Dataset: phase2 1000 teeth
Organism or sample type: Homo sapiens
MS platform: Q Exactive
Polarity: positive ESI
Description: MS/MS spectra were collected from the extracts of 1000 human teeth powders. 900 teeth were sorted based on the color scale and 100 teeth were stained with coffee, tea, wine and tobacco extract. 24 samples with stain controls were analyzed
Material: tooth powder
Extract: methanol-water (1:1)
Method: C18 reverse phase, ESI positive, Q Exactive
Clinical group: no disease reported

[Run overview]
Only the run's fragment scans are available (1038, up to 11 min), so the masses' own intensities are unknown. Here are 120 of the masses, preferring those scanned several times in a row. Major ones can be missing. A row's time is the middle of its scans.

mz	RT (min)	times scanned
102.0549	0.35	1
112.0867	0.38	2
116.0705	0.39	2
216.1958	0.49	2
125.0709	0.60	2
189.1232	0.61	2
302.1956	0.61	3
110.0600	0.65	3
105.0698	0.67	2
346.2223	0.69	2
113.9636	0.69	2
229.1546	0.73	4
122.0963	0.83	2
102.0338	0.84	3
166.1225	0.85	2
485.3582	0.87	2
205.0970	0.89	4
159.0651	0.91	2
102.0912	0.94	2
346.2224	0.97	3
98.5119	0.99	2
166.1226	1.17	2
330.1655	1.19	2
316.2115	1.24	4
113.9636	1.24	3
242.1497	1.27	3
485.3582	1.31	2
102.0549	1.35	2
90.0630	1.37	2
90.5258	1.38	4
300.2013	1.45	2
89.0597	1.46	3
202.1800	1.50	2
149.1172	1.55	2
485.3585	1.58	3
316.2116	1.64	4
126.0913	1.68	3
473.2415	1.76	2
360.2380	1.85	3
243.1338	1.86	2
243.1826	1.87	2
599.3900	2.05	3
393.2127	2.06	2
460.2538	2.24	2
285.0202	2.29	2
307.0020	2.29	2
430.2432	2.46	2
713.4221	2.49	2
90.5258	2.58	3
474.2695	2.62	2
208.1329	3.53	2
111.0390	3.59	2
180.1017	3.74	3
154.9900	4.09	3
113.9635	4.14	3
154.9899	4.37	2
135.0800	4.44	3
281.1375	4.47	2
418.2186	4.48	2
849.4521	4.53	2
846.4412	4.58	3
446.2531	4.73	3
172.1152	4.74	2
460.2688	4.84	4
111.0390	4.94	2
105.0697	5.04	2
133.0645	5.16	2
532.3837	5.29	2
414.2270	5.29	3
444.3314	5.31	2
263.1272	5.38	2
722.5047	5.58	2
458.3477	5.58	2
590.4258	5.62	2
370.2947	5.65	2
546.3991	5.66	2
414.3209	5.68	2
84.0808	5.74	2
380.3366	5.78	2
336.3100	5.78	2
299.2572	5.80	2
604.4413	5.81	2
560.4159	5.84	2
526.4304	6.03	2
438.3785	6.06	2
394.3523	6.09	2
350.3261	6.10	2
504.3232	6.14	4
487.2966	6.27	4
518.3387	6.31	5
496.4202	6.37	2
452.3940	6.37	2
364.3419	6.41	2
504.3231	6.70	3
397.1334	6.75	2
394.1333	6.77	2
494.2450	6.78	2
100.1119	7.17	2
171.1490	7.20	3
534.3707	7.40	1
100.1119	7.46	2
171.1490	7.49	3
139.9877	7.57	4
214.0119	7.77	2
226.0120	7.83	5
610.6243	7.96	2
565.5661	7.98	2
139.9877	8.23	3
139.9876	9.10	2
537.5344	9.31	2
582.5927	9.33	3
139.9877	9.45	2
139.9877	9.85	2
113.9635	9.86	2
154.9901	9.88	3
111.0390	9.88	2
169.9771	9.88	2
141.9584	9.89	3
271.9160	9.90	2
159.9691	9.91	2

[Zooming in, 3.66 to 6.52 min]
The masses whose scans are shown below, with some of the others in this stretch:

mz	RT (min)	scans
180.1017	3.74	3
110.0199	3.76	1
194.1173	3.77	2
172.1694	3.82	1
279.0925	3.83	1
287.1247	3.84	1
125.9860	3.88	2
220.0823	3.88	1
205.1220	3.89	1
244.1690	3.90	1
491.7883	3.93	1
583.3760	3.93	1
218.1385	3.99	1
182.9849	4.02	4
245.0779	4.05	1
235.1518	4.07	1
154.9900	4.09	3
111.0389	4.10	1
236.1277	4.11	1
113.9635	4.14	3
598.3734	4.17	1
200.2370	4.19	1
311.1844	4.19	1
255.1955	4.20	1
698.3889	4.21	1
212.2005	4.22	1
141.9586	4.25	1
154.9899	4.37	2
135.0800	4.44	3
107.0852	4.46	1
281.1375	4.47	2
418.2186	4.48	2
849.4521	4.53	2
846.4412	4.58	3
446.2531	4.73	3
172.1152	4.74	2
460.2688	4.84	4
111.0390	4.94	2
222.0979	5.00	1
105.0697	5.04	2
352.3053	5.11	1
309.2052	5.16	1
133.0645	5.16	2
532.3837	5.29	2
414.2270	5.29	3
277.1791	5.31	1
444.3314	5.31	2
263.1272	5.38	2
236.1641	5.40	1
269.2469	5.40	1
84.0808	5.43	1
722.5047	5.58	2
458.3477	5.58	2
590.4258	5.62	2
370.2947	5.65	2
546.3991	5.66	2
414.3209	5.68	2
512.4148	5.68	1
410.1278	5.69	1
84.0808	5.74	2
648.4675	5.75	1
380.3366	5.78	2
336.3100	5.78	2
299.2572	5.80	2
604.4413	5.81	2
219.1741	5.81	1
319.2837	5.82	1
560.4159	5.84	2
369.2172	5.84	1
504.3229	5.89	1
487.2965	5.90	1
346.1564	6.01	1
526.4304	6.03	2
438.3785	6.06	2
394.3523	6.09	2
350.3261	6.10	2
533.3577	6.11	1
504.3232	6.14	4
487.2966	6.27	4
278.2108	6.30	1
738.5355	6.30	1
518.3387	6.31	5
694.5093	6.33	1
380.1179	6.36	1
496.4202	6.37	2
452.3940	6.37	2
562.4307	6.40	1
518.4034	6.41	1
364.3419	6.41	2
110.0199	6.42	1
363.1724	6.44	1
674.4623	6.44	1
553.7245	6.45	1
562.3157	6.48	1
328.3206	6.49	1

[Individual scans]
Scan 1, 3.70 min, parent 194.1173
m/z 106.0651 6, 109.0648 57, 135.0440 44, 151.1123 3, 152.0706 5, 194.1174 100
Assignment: C11H16NO2+; most likely C11H15NO2 as [M+H]+. No structure assigned. Estimated probability 0.86.
Fragment ions:
- 194.1174 precursor
- 152.0706 C8H10NO2+ loss of C3H6
- 151.1123 C10H15O+ loss of HNCO
- 135.0440 C8H7O2+ loss of C3H9N
- 109.0648 C7H9O+ loss of C4H7NO
- 106.0651 C7H8N+ loss of C4H8O2

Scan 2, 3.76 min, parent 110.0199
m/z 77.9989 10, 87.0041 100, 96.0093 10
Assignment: Likely inorganic or metal-containing ion. A better scan would help confirm this. Estimated probability 0.90.

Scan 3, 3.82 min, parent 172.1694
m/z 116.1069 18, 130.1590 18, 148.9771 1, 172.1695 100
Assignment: C10H22NO+; most likely C10H21NO as [M+H]+. No structure assigned. Estimated probability 0.98. Likely class: Carboxylic acids and derivatives.
Candidates for C10H21NO [M+H]+, with the chance of each:
- N,N-Dibutylacetamide, CCCCN(CCCC)C(C)=O (0.17)
- not listed (0.83)
Fragment ions:
- 172.1695 precursor
- 130.1590 C8H20N+ loss of C2H2O
- 116.1069 C6H14NO+ loss of C4H8

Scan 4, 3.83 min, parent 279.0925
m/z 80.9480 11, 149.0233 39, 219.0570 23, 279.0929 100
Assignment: Best ion formula, uncertain: C18H16OP+. A better scan would help confirm this.

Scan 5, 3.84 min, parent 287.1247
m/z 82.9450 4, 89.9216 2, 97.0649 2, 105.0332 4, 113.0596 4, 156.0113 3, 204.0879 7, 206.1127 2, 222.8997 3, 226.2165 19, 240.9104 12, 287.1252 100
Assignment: Best ion formula, uncertain: C15H20NaO4+. A better scan would help confirm this.

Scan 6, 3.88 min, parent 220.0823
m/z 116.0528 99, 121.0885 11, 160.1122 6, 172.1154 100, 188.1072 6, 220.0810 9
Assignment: Candidate ion formulas, none certain: C9H18NOS2+ 0.72. Top candidate: [M+H]+ of C9H17NOS2. If C9H18NOS2+: assigned ions: 172.1154 C9H18NS+, 116.0528 C5H10NS+. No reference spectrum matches.

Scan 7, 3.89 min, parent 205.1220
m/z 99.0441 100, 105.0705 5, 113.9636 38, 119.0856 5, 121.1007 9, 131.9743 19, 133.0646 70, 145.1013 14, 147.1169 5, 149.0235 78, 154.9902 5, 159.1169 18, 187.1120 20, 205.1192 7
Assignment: Composition C13H17O2+; not identified further. Estimated probability 0.99.
Candidates for C13H16O2 [M+H]+, with the chance of each:
- 1-(2,4-dimethylphenyl)pentane-1,4-dione, CC(=O)CCC(=O)c1ccc(C)cc1C (0.11)
- not listed (0.89)
Fragment ions:
- 187.1120 C13H15O+ loss of H2O
- 159.1169 C12H15+ loss of CH2O2
- 147.1169 C11H15+ loss of C2H2O2
- 145.1013 C11H13+ loss of C2H4O2
- 133.0646 C9H9O+ loss of C4H8O
- 121.1007 C9H13+ loss of C4H4O2
- 119.0856 C9H11+ loss of C4H6O2
- 105.0705 C8H9+ loss of C5H8O2
- 99.0441 C5H7O2+ loss of C8H10

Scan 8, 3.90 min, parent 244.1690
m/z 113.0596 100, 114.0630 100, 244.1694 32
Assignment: Best ion formula, uncertain: C16H22NO+. Much of the strong signal is not assigned to this ion.

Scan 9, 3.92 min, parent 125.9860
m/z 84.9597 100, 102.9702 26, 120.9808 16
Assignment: Reads as calcium adduct ion (CaC3H4NO2+). Estimated probability 0.65.

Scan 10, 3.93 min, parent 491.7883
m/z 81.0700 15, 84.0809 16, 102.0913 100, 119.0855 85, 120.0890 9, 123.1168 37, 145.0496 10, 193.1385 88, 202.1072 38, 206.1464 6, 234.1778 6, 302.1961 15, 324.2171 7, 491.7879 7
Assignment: Fragments with one fitting formula: 145.0496 C6H9O4+, 123.1168 C9H15+, 119.0855 C9H11+, 102.0913 C5H12NO+, 84.0809 C5H10N+, 81.0700 C6H9+. Often a marker: 84.0809 (lysine or pipecolate immonium); isomers are possible. Formula: undetermined. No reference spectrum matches.

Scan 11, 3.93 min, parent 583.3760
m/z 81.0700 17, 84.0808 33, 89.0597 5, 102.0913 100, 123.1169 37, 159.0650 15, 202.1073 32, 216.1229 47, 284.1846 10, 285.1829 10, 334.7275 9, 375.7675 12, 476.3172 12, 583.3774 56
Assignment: Fragments with one fitting formula: 123.1169 C9H15+, 102.0913 C5H12NO+, 84.0808 C5H10N+, 81.0700 C6H9+. Often a marker: 84.0808 (lysine or pipecolate immonium); isomers are possible. Formula: undetermined. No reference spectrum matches.

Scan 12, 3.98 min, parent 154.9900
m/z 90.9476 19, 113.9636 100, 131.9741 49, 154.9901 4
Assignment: Likely inorganic or metal-containing ion. Estimated probability 0.80.

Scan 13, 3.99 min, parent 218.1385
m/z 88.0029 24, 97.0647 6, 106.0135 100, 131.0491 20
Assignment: Composition C10H20NO4+; not identified further. Estimated probability 0.99.
Fragment ions:
- 106.0135 C2H4NO4+ loss of C8H16
- 97.0647 C6H9O+ loss of C4H11NO3
- 88.0029 C2H2NO3+ loss of C8H18O

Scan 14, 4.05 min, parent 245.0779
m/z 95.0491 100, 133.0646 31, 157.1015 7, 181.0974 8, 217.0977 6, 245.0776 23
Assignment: Tentatively Diethyl phthalate, CCOC(=O)c1ccccc1C(=O)OCC or a related isomer (C12H14O4, [M+Na]+). Another ion of the same compound would help confirm this. Estimated probability 0.57.
Fragment ions:
- 245.0776 precursor
- 133.0646 C9H9O+ loss of C3H5NaO3
- 95.0491 C6H7O+ loss of C6H7NaO3

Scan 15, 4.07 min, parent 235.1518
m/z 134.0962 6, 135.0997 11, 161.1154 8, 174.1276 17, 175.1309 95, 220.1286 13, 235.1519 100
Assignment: Composition C14H20NO2+; not identified further. What was isolated is the M+1 isotope of that ion.

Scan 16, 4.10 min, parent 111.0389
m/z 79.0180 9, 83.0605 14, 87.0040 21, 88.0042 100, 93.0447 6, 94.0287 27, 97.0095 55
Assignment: Formula: undetermined. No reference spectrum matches.

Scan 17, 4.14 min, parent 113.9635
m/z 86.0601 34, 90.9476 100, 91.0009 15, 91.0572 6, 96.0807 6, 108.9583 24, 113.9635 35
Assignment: Formula: undetermined. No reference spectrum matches.

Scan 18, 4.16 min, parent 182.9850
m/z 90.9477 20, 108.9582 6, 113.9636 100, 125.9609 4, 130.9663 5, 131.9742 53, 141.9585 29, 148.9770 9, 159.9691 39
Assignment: Reads as iron adduct ion (FeC5H7N2O2+). Estimated probability 0.91.

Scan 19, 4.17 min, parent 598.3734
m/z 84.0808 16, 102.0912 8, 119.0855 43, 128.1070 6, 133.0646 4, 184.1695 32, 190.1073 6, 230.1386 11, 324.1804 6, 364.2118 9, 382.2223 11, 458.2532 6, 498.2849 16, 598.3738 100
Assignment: Candidate ion formulas, none certain: C35H52NO7+ 0.78. If C35H52NO7+: peaks explained: 498.2849 C29H40NO6+, 458.2532 C26H36NO6+, 382.2223 C20H32NO6+, 364.2118 C20H30NO5+, 324.1804 C17H26NO5+, 230.1386 C11H20NO4+, 190.1073 C8H16NO4+, 184.1695 C11H22NO+, 133.0646 C9H9O+, 119.0855 C9H11+. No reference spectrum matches.

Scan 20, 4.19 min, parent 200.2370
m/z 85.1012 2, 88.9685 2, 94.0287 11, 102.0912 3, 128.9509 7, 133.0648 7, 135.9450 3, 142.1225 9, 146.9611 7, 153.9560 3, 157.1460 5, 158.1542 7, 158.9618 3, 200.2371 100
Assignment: Best ion formula, uncertain: C13H30N+. This spectrum alone may not be enough to confirm it.

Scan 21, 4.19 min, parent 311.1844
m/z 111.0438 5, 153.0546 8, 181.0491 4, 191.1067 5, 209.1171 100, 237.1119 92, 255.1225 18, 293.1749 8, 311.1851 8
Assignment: C17H27O5+; most likely C17H26O5 as [M+H]+. No structure assigned. Estimated probability 0.83.
Fragment ions:
- 311.1851 precursor
- 293.1749 C17H25O4+ loss of H2O
- 255.1225 C13H19O5+ loss of C4H8
- 237.1119 C13H17O4+ loss of C4H10O
- 209.1171 C12H17O3+ loss of C5H10O2
- 191.1067 C12H15O2+ loss of C5H12O3
- 181.0491 C9H9O4+ loss of C8H18O
- 153.0546 C8H9O3+ loss of C9H18O2
- 111.0438 C6H7O2+

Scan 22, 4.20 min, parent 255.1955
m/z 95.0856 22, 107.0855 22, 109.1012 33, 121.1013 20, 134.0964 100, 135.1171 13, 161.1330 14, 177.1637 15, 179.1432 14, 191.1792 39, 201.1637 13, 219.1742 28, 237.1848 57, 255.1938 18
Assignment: Composition C15H27O3+; not identified further. Estimated probability 1.00.
Fragment ions:
- 255.1938 precursor
- 237.1848 C15H25O2+ loss of H2O
- 219.1742 C15H23O+ loss of 2 H2O
- 201.1637 C15H21+ loss of 3 H2O
- 191.1792 C14H23+ loss of CH2O2 + H2O
- 179.1432 C12H19O+ loss of C3H8O2
- 177.1637 C13H21+ loss of C2H6O3
- 161.1330 C12H17+
- 135.1171 C10H15+ loss of C5H12O3
- 121.1013 C9H13+ loss of C6H14O3
- 109.1012 C8H13+ loss of C7H14O3
- 107.0855 C8H11+ loss of C7H16O3
- 95.0856 C7H11+ loss of C8H16O3

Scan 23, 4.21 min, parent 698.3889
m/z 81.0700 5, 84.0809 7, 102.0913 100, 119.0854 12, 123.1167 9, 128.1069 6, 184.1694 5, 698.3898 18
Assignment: Candidate ion formulas, none certain: C39H56NO10+ 0.61. If C39H56NO10+: assigned product ions: 184.1694 C11H22NO+, 128.1069 C7H14NO+, 123.1167 C9H15+, 119.0854 C9H11+, 102.0913 C5H12NO+, 84.0809 C5H10N+, 81.0700 C6H9+. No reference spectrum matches.

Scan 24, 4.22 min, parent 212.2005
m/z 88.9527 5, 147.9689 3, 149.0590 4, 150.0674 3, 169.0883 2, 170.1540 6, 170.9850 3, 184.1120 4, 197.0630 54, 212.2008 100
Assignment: Best ion formula, uncertain: C13H26NO+.

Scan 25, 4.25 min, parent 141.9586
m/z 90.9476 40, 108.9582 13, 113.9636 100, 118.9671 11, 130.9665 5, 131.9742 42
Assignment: Likely inorganic or metal-containing ion. Estimated probability 0.80.

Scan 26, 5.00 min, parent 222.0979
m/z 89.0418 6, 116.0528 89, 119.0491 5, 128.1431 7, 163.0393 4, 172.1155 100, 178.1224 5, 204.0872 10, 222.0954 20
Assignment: [M+H]+ of C9H19NOS2; best candidate, uncertain: hydroxy N,N-dibutylcarbamodithioate, CCCCN(CCCC)C(=S)SO. Estimated probability 0.53.
Candidates for C9H19NOS2 [M+H]+, with the chance of each:
- hydroxy N,N-dibutylcarbamodithioate, CCCCN(CCCC)C(=S)SO (0.53)
- not listed (0.47)
Fragment ions:
- 222.0954 precursor
- 204.0872 C9H18NS2+ loss of H2O
- 172.1155 C9H18NS+ loss of H2OS
- 128.1431 C8H18N+ loss of CH2OS2
- 116.0528 C5H10NS+ loss of C4H10OS
- 89.0418 C4H9S+ loss of C5H11NOS

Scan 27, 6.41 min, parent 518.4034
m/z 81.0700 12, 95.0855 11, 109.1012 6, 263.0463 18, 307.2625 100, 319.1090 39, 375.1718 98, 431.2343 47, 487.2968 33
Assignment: Composition C26H57NNaO7+; not identified further. Another ion of the same compound would help confirm this. Much of the strong signal is not assigned to this ion.

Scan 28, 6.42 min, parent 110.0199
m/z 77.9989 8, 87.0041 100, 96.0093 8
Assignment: Likely inorganic or metal-containing ion. A better scan would help confirm this. Estimated probability 0.90.

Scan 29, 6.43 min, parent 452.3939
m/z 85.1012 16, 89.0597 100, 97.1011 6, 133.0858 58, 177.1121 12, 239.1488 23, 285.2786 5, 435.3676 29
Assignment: Tentatively CCCCCCCCCCCCCCOCCOCCOCCOCCOCCO or a related isomer (C24H50O6, [M+NH4]+). Estimated probability 0.55.
Fragment ions:
- 435.3676 C24H51O6+ loss of NH3
- 239.1488 C10H23O6+
- 97.1011 C7H13+
- 85.1012 C6H13+

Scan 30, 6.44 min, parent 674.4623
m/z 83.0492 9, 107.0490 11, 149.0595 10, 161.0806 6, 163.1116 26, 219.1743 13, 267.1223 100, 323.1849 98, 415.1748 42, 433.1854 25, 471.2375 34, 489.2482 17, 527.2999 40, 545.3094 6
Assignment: Likely CC(C)(C)c1cc(CCC(=O)OCC(CO)(CO)COC(=O)CCc2cc(C(C)(C)C)c(O)c(C(C)(C)C)c2)cc(C(C)(C)C)c1O (C39H60O8, [M+NH4]+). Estimated probability 0.77. Likely class: Benzene and substituted derivatives.
Candidates for C39H60O8 [M+NH4]+, with the chance of each:
- CC(C)(C)c1cc(CCC(=O)OCC(CO)(CO)COC(=O)CCc2cc(C(C)(C)C)c(O)c(C(C)(C)C)c2)cc(C(C)(C)C)c1O (0.77)
- not listed (0.23)
Fragment ions:
- 545.3094 C31H45O8+ loss of C8H19N
- 489.2482 C27H37O8+ loss of C12H27N
- 433.1854 C23H29O8+
- 323.1849 C18H27O5+
- 267.1223 C14H19O5+
- 219.1743 C15H23O+ from *Cc1cc(C(C)(C)C)c(O)c(C(C)(C)C)c1
- 163.1116 C11H15O+
- 161.0806 C7H13O4+
- 149.0595 C9H9O2+
- 107.0490 C7H7O+ hydroxybenzyl
- 83.0492 C5H7O+

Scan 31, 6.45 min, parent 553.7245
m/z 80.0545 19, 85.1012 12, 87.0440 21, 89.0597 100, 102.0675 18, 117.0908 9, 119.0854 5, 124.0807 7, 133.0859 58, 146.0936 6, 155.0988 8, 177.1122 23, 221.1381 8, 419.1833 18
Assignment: Fragments with one fitting formula: 133.0859 C6H13O3+, 119.0854 C9H11+, 117.0908 C6H13O2+, 89.0597 C4H9O2+, 87.0440 C4H7O2+, 85.1012 C6H13+. Often a marker: 133.0859 (polyethylene glycol unit), 89.0597 (polyethylene glycol unit); isomers are possible. Formula: undetermined. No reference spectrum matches.

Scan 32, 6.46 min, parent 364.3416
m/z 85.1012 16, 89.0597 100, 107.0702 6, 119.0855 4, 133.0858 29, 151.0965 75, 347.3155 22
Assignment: Tentatively 2-[2-(2-tetradecoxyethoxy)ethoxy]ethanol, CCCCCCCCCCCCCCOCCOCCOCCO or a related isomer (C20H42O4, [M+NH4]+). Estimated probability 0.61. Likely class: Organooxygen compounds.
Fragment ions:
- 347.3155 C20H43O4+ loss of NH3
- 151.0965 C6H15O4+
- 119.0855 C9H11+
- 107.0702 C4H11O3+
- 85.1012 C6H13+

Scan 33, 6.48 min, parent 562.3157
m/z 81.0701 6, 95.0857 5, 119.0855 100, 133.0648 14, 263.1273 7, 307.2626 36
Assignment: Candidate ion formulas, none certain: C34H44NO6+ 0.77. If C34H44NO6+: peaks explained: 307.2626 C20H35O2+, 263.1273 C15H19O4+, 133.0648 C9H9O+, 119.0855 C9H11+, 95.0857 C7H11+, 81.0701 C6H9+. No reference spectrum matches.

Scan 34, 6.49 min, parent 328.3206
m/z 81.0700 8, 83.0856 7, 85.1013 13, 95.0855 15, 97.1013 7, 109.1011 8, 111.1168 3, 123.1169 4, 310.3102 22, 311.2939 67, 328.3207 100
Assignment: Likely NAE 18:0, CCCCCCCCCCCCCCCCCC(=O)NCCO or a close isomer (C20H41NO2, [M+H]+). Estimated probability 0.82. Likely class: Organonitrogen compounds.
Fragment ions:
- 328.3207 precursor
- 311.2939 C20H39O2+ loss of NH3
- 310.3102 C20H40NO+ loss of H2O
- 123.1169 C9H15+
- 111.1168 C8H15+
- 109.1011 C8H13+
- 97.1013 C7H13+
- 95.0855 C7H11+
- 85.1013 C6H13+
- 83.0856 C6H11+
- 81.0700 C6H9+

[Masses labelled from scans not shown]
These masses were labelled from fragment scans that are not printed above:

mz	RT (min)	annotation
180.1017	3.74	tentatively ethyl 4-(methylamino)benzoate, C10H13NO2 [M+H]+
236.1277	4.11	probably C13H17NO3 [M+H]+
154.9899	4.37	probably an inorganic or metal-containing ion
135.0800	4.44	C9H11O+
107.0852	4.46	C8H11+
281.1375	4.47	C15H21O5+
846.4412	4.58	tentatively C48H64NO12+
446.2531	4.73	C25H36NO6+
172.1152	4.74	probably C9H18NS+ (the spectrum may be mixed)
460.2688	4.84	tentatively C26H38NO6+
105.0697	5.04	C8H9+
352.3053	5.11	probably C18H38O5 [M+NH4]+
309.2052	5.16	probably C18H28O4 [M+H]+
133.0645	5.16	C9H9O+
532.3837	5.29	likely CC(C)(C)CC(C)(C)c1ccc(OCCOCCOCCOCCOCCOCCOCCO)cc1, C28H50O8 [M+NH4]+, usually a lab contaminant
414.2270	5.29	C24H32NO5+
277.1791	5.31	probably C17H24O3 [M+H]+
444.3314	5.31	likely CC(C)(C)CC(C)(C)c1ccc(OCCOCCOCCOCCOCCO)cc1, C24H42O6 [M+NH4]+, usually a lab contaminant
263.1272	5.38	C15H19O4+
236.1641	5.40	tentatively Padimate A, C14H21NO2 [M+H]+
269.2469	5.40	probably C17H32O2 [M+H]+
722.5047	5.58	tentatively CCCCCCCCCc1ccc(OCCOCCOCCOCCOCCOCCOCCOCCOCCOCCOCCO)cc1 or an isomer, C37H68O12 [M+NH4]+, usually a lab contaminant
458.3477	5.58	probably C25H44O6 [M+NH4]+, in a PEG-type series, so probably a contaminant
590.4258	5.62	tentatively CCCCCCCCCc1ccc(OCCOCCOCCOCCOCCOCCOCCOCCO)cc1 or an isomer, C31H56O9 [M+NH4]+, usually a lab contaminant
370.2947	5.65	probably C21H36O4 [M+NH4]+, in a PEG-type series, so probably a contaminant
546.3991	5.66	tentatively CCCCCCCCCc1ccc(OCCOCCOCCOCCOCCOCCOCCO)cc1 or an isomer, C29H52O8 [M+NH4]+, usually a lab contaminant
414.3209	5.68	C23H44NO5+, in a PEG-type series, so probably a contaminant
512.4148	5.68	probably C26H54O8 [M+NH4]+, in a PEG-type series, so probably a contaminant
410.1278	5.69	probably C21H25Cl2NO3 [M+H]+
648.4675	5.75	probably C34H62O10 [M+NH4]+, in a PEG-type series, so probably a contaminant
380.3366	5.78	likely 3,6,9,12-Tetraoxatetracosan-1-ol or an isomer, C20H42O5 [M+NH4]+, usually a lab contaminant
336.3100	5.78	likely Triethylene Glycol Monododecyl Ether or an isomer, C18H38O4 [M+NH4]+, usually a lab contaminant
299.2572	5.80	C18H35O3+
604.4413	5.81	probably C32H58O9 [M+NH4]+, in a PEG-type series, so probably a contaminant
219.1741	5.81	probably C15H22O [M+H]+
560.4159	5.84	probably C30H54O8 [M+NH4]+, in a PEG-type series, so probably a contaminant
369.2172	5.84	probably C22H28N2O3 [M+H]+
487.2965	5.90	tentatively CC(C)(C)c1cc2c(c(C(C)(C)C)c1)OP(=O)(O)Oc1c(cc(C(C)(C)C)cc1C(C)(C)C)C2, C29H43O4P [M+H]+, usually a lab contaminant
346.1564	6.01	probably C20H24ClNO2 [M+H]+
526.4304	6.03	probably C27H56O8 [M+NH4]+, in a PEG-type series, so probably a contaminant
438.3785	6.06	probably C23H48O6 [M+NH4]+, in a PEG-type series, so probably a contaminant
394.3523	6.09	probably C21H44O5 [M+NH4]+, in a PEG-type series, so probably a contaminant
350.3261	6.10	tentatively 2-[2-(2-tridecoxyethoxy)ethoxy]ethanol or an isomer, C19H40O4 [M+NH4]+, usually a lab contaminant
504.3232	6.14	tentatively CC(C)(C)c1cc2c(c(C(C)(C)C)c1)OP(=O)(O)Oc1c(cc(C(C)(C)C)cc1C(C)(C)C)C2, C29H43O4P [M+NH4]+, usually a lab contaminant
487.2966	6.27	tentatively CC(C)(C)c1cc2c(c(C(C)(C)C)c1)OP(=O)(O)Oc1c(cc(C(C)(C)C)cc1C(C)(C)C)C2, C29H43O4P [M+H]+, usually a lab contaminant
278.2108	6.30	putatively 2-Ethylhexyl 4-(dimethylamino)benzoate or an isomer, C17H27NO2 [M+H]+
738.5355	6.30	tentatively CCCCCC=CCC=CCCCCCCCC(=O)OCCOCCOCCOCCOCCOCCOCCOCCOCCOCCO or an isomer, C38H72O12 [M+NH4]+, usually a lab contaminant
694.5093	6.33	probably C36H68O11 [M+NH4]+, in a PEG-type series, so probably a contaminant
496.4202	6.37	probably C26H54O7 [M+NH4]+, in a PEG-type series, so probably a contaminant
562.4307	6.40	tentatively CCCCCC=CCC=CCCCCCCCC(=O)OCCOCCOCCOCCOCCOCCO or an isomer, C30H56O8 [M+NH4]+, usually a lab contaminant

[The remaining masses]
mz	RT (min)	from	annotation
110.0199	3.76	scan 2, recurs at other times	probably an inorganic or metal-containing ion (perhaps background, or a peak's tail)
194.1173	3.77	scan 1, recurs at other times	probably C11H15NO2 [M+H]+ (perhaps background, or a peak's tail)
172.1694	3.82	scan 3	probably C10H21NO [M+H]+
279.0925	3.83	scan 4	tentatively C18H16OP+
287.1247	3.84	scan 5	tentatively C15H20NaO4+
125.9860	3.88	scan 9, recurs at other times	probably a calcium adduct ion (perhaps background, or a peak's tail)
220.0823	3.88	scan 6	unknown
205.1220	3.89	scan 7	C13H17O2+
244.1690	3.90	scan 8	tentatively C16H22NO+ (the spectrum may be mixed)
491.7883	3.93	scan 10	unknown
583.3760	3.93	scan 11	unknown
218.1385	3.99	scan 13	C10H20NO4+
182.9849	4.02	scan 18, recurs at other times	probably an iron adduct ion (perhaps background, or a peak's tail)
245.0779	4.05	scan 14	tentatively Diethyl phthalate or an isomer, C12H14O4 [M+Na]+, usually a lab contaminant
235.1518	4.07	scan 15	perhaps an isotope peak of C14H20NO2+
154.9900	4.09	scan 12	probably an inorganic or metal-containing ion
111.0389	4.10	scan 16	unknown
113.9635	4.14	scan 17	unknown
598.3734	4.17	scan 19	unknown
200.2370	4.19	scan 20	tentatively C13H30N+
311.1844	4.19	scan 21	probably C17H26O5 [M+H]+
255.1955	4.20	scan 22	C15H27O3+
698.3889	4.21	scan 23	unknown
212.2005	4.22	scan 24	tentatively C13H26NO+
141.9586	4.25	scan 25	probably an inorganic or metal-containing ion
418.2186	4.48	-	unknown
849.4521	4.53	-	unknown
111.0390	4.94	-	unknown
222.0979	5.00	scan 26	tentatively hydroxy N,N-dibutylcarbamodithioate, C9H19NOS2 [M+H]+, usually a lab contaminant
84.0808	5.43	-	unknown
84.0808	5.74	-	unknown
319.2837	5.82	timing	probably [M+H]+ of the molecule that gives 336.3100 (likely Triethylene Glycol Monododecyl Ether or an isomer), usually a lab contaminant
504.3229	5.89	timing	probably [M+NH4]+ of the molecule that gives 487.2965 (C29H43O4P), usually a lab contaminant
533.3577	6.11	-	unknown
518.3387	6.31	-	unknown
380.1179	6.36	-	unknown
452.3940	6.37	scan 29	tentatively CCCCCCCCCCCCCCOCCOCCOCCOCCOCCO or an isomer, C24H50O6 [M+NH4]+, usually a lab contaminant
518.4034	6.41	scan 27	probably C26H57NNaO7+ (the spectrum may be mixed), in a PEG-type series, so probably a contaminant
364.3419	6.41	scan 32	tentatively 2-[2-(2-tetradecoxyethoxy)ethoxy]ethanol or an isomer, C20H42O4 [M+NH4]+, usually a lab contaminant
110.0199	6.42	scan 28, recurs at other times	probably an inorganic or metal-containing ion (perhaps background, or a peak's tail)
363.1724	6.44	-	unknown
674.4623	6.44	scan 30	likely CC(C)(C)c1cc(CCC(=O)OCC(CO)(CO)COC(=O)CCc2cc(C(C)(C)C)c(O)c(C(C)(C)C)c2)cc(C(C)(C)C)c1O, C39H60O8 [M+NH4]+, usually a lab contaminant
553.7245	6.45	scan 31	unknown
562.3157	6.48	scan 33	unknown
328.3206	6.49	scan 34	likely NAE 18:0 or an isomer, C20H41NO2 [M+H]+

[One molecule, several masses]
- At 5.78 min, 2 masses probably come from one molecule, likely Triethylene Glycol Monododecyl Ether or an isomer (C18H38O4), usually a lab contaminant: 336.3100 [M+NH4]+ and 319.2837 [M+H]+.
- At 5.90 min, 2 masses probably come from one molecule, tentatively CC(C)(C)c1cc2c(c(C(C)(C)C)c1)OP(=O)(O)Oc1c(cc(C(C)(C)C)cc1C(C)(C)C)C2 (C29H43O4P), usually a lab contaminant: 487.2965 [M+H]+ and 504.3229 [M+NH4]+.